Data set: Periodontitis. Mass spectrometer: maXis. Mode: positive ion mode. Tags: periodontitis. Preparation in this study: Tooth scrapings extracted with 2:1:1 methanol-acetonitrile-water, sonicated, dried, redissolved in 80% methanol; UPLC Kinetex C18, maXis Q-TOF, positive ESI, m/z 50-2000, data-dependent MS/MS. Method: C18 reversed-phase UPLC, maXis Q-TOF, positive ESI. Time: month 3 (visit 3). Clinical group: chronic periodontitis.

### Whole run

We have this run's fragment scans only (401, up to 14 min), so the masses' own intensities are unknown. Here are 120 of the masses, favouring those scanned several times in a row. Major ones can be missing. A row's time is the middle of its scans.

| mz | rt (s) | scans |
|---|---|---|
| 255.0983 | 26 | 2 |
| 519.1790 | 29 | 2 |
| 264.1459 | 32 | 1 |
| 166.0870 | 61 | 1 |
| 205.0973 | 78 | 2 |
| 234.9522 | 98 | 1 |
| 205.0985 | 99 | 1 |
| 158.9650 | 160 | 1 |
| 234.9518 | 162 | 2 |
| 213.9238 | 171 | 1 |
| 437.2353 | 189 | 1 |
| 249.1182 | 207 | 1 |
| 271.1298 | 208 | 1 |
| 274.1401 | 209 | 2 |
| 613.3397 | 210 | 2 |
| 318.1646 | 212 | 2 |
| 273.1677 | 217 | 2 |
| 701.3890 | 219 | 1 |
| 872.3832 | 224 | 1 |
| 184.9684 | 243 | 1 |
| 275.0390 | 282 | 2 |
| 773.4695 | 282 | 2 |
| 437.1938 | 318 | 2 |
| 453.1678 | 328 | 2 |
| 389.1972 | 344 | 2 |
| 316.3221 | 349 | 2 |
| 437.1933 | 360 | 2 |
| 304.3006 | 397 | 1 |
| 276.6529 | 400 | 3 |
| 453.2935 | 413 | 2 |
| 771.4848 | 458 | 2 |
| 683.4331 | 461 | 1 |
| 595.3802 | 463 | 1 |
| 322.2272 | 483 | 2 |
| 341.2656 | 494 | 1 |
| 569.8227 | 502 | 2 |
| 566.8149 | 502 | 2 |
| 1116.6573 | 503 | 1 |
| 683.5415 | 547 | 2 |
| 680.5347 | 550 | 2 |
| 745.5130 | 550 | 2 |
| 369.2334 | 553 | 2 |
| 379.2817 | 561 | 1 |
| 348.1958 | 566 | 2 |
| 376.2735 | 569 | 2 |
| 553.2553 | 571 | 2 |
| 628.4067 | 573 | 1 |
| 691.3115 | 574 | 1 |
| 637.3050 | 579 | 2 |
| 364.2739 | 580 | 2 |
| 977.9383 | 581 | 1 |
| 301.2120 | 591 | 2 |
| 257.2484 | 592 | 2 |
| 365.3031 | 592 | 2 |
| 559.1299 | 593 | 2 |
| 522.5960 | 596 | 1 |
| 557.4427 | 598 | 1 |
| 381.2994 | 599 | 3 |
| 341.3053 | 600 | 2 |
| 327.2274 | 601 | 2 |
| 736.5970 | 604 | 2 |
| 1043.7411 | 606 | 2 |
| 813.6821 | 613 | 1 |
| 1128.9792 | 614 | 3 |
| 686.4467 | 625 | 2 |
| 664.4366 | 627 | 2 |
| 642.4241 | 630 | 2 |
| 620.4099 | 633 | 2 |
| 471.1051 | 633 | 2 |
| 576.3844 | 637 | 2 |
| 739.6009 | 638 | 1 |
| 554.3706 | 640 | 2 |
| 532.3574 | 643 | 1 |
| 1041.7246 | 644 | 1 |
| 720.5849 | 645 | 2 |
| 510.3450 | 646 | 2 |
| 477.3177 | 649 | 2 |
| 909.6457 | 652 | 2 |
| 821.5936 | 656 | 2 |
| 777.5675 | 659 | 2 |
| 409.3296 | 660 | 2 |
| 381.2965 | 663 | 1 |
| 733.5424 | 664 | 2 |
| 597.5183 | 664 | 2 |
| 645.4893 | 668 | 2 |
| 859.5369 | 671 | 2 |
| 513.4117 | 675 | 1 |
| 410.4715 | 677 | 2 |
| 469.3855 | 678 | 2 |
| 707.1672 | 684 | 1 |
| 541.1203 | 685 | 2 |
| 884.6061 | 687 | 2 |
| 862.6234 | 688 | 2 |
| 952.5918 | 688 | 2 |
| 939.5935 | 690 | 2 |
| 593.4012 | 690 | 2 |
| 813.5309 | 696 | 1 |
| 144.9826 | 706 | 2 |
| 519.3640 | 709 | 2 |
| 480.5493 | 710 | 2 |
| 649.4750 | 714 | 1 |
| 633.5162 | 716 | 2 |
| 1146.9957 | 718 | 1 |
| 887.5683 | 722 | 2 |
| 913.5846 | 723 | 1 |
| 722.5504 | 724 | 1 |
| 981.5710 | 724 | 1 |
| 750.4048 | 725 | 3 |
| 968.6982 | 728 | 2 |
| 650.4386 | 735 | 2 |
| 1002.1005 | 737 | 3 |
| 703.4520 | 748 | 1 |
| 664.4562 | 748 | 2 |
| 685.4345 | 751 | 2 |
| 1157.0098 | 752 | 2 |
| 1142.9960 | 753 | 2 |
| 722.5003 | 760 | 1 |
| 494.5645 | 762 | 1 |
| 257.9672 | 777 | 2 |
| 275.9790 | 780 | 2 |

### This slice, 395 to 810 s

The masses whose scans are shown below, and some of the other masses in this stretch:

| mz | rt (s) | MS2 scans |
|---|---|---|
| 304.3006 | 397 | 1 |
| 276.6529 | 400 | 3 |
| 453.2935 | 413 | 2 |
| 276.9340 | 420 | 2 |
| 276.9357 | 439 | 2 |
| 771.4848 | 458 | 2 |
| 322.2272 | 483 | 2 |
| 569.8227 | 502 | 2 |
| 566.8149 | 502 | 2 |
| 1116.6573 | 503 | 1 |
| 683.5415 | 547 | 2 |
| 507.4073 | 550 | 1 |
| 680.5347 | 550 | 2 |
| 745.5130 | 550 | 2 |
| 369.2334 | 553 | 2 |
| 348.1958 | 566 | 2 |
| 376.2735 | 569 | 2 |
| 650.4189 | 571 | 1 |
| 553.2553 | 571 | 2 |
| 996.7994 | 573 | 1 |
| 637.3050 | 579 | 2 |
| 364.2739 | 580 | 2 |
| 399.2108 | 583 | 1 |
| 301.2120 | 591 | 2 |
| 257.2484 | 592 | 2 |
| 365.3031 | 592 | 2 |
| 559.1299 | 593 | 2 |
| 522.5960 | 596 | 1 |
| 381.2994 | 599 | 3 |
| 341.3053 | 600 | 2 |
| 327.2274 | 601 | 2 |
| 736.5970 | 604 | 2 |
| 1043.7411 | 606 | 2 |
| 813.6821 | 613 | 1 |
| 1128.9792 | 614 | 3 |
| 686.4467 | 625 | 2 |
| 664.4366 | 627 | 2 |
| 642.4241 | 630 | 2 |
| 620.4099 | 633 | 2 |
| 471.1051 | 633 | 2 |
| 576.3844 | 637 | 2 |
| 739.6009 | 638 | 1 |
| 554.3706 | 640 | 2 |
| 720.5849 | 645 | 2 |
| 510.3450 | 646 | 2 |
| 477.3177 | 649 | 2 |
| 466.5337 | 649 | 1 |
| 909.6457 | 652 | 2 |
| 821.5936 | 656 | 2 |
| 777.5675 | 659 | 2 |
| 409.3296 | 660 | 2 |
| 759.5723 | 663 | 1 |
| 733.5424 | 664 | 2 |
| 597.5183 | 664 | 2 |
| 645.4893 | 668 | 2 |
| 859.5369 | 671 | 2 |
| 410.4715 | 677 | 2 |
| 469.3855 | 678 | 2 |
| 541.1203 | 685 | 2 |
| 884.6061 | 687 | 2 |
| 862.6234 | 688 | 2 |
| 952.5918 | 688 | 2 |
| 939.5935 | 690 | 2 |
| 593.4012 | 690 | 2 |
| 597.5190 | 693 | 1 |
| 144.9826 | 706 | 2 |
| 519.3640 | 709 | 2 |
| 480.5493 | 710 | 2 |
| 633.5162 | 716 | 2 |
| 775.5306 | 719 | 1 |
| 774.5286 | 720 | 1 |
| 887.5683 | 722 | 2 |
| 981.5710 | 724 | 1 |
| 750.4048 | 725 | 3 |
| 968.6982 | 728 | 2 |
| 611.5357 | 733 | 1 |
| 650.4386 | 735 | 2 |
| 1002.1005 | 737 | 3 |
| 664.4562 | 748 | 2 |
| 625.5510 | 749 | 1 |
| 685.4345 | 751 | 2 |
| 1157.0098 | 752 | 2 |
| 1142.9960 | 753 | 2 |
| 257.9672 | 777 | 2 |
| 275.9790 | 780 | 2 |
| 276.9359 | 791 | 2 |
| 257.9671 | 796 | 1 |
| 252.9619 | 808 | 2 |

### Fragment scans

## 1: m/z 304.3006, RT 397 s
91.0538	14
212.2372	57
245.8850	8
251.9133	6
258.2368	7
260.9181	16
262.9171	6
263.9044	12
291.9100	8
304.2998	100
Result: Composition C21H38N+; not identified further. (p = 0.98). Likely class: Benzene and substituted derivatives.
Annotated peaks: 91.0538: C7H7+; 212.2372: C14H30N+; 304.2998: precursor

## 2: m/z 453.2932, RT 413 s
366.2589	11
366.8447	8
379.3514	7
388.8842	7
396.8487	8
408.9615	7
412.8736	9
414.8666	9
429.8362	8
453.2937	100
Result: Composition C22H42N2NaO6+; not identified further. This ion alone may not settle the call.

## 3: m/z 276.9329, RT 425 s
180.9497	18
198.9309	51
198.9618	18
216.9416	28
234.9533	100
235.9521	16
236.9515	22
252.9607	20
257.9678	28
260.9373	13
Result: Reads as inorganic or metal-containing ion. (p = 0.80)

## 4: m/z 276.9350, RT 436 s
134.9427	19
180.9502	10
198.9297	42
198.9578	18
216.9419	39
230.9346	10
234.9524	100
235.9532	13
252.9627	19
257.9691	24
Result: Reads as inorganic or metal-containing ion. (p = 0.80)

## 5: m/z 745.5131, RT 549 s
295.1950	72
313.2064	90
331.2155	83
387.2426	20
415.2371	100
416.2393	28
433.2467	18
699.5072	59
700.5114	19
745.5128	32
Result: Formula candidates: C46H69N2O6+ 0.10. Mass differences fit CH2O2 to 699.5072.

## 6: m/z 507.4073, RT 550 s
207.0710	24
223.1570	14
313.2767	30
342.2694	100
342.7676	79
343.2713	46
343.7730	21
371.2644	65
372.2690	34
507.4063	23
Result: No annotation.

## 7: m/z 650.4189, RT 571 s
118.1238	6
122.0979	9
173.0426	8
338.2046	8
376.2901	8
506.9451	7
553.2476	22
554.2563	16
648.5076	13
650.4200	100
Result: Unknown.

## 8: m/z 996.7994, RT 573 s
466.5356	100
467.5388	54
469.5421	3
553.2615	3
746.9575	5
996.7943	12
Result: Tentative composition C65H106NO6+. (p = 0.81).
Annotated peaks: 466.5356: C32H68N+; 996.7943: precursor

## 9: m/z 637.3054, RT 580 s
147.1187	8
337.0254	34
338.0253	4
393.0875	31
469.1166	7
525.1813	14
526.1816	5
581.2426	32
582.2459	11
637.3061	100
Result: Tentative composition C33H51O8P2+. (p = 0.58).
Chance of each structure for C33H50O8P2 [M+H]+: CC(C)(C)c1ccc(OP2(=O)OCC3(CO2)COP(=O)(Oc2ccc(C(C)(C)C)cc2C(C)(C)C)OC3)c(C(C)(C)C)c1 47%; other 53%
Annotated peaks: 147.1187: C11H15+; 393.0875: C15H23O8P2+; 469.1166: C21H27O8P2+; 525.1813: C25H35O8P2+; 581.2426: C29H43O8P2+; 637.3061: precursor

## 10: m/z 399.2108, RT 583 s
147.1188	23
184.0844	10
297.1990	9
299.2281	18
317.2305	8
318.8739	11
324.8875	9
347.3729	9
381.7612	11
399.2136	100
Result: Unknown.

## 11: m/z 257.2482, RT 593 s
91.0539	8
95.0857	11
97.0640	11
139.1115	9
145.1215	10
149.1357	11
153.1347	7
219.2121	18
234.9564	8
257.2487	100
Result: C16H33O2+; most likely C16H32O2 as [M+H]+. No structure assigned.

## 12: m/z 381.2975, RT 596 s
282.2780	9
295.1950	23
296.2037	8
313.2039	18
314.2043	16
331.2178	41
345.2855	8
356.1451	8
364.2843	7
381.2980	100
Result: Tentative composition C21H42NaO4+. This ion alone may not settle the call.

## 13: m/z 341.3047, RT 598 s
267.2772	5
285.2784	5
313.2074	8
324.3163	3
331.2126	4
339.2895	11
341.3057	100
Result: Tentative composition C21H41O3+. This scan alone may not settle the call.

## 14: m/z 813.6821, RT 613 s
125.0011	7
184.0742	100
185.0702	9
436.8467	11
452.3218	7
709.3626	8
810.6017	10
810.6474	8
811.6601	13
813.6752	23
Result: SM 42:2;O2, C47H93N2O6P, [M+H]+; sphingomyelin by its class-specific fragments.
Annotated peaks: 125.0011: C2H6O4P+

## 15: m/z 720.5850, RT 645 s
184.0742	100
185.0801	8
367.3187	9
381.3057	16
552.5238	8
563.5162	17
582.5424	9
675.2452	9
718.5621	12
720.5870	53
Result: Tentatively the lipid PC O-32:0 (C40H83NO7P, [M]+). (p = 0.51).
Annotated peaks: 367.3187: C23H43O3+; 563.5162: C33H72O4P+; 720.5870: precursor

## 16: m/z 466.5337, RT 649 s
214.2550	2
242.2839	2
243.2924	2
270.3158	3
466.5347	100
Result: Composition C32H68N+; not identified further. (p = 0.98).
Annotated peaks: 214.2550: C14H32N+; 242.2839: C16H36N+; 270.3158: C18H40N+; 466.5347: precursor

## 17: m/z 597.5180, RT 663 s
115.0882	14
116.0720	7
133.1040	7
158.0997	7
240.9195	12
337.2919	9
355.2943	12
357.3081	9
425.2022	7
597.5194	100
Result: Likely CCCCCCCCCCCCCCC(=O)OC(CCCCCCC)CCCCCCC(=O)NC(CCCN)C(=O)O or a close isomer (C35H68N2O5, [M+H]+).

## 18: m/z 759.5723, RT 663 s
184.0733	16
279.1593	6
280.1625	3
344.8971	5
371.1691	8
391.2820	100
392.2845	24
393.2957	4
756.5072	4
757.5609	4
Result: Tentative composition C44H80NaO8+. (p = 0.78).
Annotated peaks: 393.2957: C22H42NaO4+

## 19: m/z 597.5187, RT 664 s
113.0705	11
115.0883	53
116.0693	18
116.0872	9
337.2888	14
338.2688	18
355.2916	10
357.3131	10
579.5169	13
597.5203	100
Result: Likely CCCCCCCCCCCCCCC(=O)OC(CCCCCCC)CCCCCCC(=O)NC(CCCN)C(=O)O or a close isomer (C35H68N2O5, [M+H]+). (p = 0.81). Likely class: Carboxylic acids and derivatives.
Chance of each structure for C35H68N2O5 [M+H]+: CCCCCCCCCCCCCCC(=O)OC(CCCCCCC)CCCCCCC(=O)NC(CCCN)C(=O)O 36%; 5-amino-2-(9-decanoyloxyicosanoylamino)pentanoic acid, CCCCCCCCCCCC(CCCCCCCC(=O)NC(CCCN)C(=O)O)OC(=O)CCCCCCCCC 6%; 5-amino-2-(9-undecanoyloxynonadecanoylamino)pentanoic acid, CCCCCCCCCCC(=O)OC(CCCCCCCCCC)CCCCCCCC(=O)NC(CCCN)C(=O)O 6%; 5-amino-2-(7-icosanoyloxydecanoylamino)pentanoic acid, CCCCCCCCCCCCCCCCCCCC(=O)OC(CCC)CCCCCC(=O)NC(CCCN)C(=O)O 5%; 5-amino-2-(9-dodecanoyloxyoctadecanoylamino)pentanoic acid, CCCCCCCCCCCC(=O)OC(CCCCCCCCC)CCCCCCCC(=O)NC(CCCN)C(=O)O 4%; other 43%
Annotated peaks: 113.0705: C5H9N2O+; 115.0883: C5H11N2O+; 116.0693: C5H10NO2+; 337.2888: C20H37N2O2+; 338.2688: C20H36NO3+; 357.3131: C20H41N2O3+; 579.5169: C35H67N2O4+; 597.5203: precursor

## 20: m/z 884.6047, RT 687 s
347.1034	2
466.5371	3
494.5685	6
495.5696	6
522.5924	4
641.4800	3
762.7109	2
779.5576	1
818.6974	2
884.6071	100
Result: Tentative composition C46H87NNaO13+. This scan alone may not settle the call. (p = 0.77).
Annotated peaks: 466.5371: C32H68N+; 494.5685: C34H72N+; 522.5924: C36H76N+; 641.4800: C33H69O11+; 884.6071: precursor

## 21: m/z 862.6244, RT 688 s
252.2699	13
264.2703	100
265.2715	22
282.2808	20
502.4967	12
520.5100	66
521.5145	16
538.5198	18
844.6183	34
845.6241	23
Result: C46H88NO13+; most likely C46H87NO13 as [M+H]+. No structure assigned. (p = 0.96). Likely class: Sphingolipids.
Annotated peaks: 252.2699: C17H34N+; 264.2703: C18H34N+; 282.2808: C18H36NO+; 502.4967: C34H64NO+; 520.5100: C34H66NO2+; 538.5198: C34H68NO3+; 844.6183: C46H86NO12+

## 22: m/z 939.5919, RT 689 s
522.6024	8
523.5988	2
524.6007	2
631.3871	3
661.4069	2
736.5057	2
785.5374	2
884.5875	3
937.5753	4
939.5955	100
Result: Tentative composition C56H84NaO10+. This scan alone may not settle the call.

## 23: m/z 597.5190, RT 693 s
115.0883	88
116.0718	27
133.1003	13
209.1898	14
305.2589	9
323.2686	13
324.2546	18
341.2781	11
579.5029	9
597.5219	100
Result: C35H69N2O5+; most likely C35H68N2O5 as [M+H]+. No structure assigned. (p = 0.93). Likely class: Carboxylic acids and derivatives.
Chance of each structure for C35H68N2O5 [M+H]+: CCCCCCCCCCCCCCCC(=O)OC(CCCCCCCCCCC)CC(=O)NC(CCCN)C(=O)O (in silico) 19%; CCCCCCCCCCCCCCCC(=O)OC(CCCCCC)CCCCCCC(=O)NC(CCCN)C(=O)O 4%; CCCCCCCCCCCCCCCC(=O)NCCCC(NC(=O)CC(O)CCCCCCCCCCC)C(=O)O (in silico) 3%; other 74%
Annotated peaks: 115.0883: C5H11N2O+; 116.0718: C5H10NO2+; 133.1003: C10H13+; 209.1898: C14H25O+; 305.2589: C19H33N2O+; 323.2686: C19H35N2O2+; 324.2546: C19H34NO3+; 341.2781: C19H37N2O3+; 597.5219: precursor

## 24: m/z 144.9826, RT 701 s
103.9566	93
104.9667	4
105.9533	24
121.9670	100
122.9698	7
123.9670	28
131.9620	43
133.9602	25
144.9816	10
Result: Reads as inorganic or metal-containing ion. (p = 0.80)

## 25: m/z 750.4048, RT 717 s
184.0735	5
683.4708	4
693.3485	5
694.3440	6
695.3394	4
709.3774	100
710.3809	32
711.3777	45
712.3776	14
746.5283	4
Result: Formula candidates: C39H60NO13+ 0.13.

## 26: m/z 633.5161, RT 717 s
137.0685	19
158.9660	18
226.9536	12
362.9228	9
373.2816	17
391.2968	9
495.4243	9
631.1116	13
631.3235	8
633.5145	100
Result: Unknown.

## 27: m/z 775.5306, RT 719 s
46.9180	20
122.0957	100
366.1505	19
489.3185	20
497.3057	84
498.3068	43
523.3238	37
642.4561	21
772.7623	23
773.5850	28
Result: Tentative composition C41H77NO10P+. The selected precursor is its M+1 isotope peak.

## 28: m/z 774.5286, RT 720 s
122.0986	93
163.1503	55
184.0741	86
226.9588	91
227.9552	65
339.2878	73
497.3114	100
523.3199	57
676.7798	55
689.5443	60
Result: Tentative composition C41H77NO10P+.

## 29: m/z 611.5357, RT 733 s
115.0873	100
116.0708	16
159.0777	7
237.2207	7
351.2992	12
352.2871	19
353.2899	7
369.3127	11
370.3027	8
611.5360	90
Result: C36H71N2O5+; most likely C36H70N2O5 as [M+H]+. No structure assigned. (p = 0.94). Likely class: Carboxylic acids and derivatives.
Chance of each structure for C36H70N2O5 [M+H]+: CCCCCCCCCCCCCC(CC(=O)NC(CCCN)C(=O)O)OC(=O)CCCCCCCCCCCC(C)C (in silico) 8%; CCCCCCCCCCCCCCC(=O)OC(CCCCCCCCCCCCC)CC(=O)NC(CCCN)C(=O)O (in silico) 3%; CC(C)CCCCCCCCCCCC(=O)OC(CCCCCCCCCCC(C)C)CC(=O)NC(CCCN)C(=O)O (in silico) 3%; other 86%
Annotated peaks: 115.0873: C5H11N2O+; 116.0708: C5H10NO2+; 159.0777: C6H11N2O3+; 237.2207: C16H29O+; 351.2992: C21H39N2O2+; 352.2871: C21H38NO3+; 369.3127: C21H41N2O3+; 611.5360: precursor

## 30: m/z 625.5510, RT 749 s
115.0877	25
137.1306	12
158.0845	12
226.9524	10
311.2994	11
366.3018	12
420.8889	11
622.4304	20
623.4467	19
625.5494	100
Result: Tentative composition C37H73N2O5+.

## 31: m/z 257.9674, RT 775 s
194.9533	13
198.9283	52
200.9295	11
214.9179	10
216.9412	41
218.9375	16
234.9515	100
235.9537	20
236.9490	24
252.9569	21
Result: Reads as inorganic or metal-containing ion. (p = 0.80)

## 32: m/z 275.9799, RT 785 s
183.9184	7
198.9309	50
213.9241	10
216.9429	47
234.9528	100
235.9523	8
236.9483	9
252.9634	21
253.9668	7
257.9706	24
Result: Reads as inorganic or metal-containing ion. (p = 0.80)

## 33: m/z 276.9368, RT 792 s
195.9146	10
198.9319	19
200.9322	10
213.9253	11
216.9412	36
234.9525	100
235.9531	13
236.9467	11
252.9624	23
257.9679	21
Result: Reads as inorganic or metal-containing ion. (p = 0.80)

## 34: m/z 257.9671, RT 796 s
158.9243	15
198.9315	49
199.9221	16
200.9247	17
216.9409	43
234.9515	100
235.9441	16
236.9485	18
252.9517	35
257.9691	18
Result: Reads as inorganic or metal-containing ion. This scan alone may not settle the call. (p = 0.78)

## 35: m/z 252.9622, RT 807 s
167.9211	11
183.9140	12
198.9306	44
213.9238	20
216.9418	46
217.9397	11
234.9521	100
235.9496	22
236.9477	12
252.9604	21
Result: Reads as inorganic or metal-containing ion. This scan alone may not settle the call. (p = 0.78)

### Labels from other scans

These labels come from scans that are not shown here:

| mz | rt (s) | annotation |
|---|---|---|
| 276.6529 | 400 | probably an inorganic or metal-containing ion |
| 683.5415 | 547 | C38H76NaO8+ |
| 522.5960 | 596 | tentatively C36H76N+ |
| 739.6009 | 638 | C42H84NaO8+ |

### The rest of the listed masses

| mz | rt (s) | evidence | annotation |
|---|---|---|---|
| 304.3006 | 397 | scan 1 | C21H38N+ |
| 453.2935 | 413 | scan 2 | probably C22H42N2NaO6+ |
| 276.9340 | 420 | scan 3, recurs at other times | probably an inorganic or metal-containing ion (perhaps background, or a peak's tail) |
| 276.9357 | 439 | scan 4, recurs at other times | probably an inorganic or metal-containing ion (perhaps background, or a peak's tail) |
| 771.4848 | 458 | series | likely an ethoxylated polymer, in a series with steps of C2H4O |
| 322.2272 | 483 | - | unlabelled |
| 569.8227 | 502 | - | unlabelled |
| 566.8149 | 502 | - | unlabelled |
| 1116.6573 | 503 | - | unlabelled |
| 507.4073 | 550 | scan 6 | unlabelled |
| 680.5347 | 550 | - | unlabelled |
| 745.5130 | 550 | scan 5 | unlabelled |
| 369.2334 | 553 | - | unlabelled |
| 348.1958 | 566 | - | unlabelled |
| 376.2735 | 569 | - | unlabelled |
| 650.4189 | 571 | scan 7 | unlabelled |
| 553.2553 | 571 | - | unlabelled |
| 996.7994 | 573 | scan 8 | tentatively C65H106NO6+ |
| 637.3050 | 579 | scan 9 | tentatively C33H51O8P2+ |
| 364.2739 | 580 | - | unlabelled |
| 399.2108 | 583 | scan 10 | unlabelled |
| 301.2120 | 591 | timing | probably [M+2Na-H]+ of the molecule that gives 257.2484 (C16H32O2) |
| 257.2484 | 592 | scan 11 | probably C16H32O2 [M+H]+ |
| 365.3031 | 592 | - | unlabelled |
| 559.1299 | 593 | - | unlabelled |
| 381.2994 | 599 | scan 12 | tentatively C21H42NaO4+ |
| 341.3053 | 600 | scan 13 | tentatively C21H41O3+ |
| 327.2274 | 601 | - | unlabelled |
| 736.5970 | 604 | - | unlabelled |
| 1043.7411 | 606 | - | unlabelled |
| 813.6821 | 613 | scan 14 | SM 42:2;O2, C47H93N2O6P [M+H]+ |
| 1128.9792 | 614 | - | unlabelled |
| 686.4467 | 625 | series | likely an ethoxylated polymer, in a series with steps of C2H4O |
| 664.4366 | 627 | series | likely an ethoxylated polymer, in a series with steps of C2H4O |
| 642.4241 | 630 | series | likely an ethoxylated polymer, in a series with steps of C2H4O |
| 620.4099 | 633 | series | likely an ethoxylated polymer, in a series with steps of C2H4O |
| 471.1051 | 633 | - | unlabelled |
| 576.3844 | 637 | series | likely an ethoxylated polymer, in a series with steps of C2H4O |
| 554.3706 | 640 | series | likely an ethoxylated polymer, in a series with steps of C2H4O |
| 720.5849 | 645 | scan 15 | tentatively PC O-32:0, C40H83NO7P [M]+ |
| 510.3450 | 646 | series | likely an ethoxylated polymer, in a series with steps of C2H4O |
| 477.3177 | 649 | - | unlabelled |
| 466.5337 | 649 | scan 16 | C32H68N+ |
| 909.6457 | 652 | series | likely an ethoxylated polymer, in a series with steps of C2H4O |
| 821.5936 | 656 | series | likely an ethoxylated polymer, in a series with steps of C2H4O |
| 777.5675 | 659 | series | likely an ethoxylated polymer, in a series with steps of C2H4O |
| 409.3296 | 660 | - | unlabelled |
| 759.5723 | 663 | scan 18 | tentatively C44H80NaO8+ |
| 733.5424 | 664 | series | likely an ethoxylated polymer, in a series with steps of C2H4O |
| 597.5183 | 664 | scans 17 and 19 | likely CCCCCCCCCCCCCCC(=O)OC(CCCCCCC)CCCCCCC(=O)NC(CCCN)C(=O)O or an isomer, C35H68N2O5 [M+H]+ |
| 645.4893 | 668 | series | likely an ethoxylated polymer, in a series with steps of C2H4O |
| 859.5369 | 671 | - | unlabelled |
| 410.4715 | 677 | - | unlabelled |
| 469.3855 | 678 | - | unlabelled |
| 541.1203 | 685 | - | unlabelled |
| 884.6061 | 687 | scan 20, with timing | probably [M+Na]+ of the molecule that gives 862.6234 (C46H87NO13) |
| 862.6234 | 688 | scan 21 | probably C46H87NO13 [M+H]+ |
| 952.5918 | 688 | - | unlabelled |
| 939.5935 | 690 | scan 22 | tentatively C56H84NaO10+ |
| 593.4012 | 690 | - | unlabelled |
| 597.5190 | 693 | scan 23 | probably C35H68N2O5 [M+H]+ |
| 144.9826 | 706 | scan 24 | probably an inorganic or metal-containing ion |
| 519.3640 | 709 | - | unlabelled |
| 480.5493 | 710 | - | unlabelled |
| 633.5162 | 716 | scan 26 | unlabelled |
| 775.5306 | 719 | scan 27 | perhaps an isotope peak of C41H77NO10P+ |
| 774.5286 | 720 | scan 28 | tentatively C41H77NO10P+ |
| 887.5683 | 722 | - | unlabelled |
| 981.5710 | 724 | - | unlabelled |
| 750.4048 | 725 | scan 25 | unlabelled |
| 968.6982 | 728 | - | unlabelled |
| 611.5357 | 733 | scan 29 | probably C36H70N2O5 [M+H]+ |
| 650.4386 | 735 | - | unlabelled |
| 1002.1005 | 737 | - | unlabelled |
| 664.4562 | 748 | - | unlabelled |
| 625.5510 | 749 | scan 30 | tentatively C37H73N2O5+ |
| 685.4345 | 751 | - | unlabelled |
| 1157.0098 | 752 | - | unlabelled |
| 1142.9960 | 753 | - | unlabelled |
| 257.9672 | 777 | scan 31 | probably an inorganic or metal-containing ion |
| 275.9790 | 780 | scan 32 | probably an inorganic or metal-containing ion |
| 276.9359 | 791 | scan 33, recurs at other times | probably an inorganic or metal-containing ion (perhaps background, or a peak's tail) |
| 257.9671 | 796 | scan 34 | probably an inorganic or metal-containing ion |
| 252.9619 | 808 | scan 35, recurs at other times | probably an inorganic or metal-containing ion (perhaps background, or a peak's tail) |

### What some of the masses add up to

- At 592 s, 2 masses probably come from one molecule, C16H32O2: 257.2484 [M+H]+ and 301.2120 [M+2Na-H]+.
- At 688 s, 2 masses probably come from one molecule, C46H87NO13: 862.6234 [M+H]+ and 884.6061 [M+Na]+.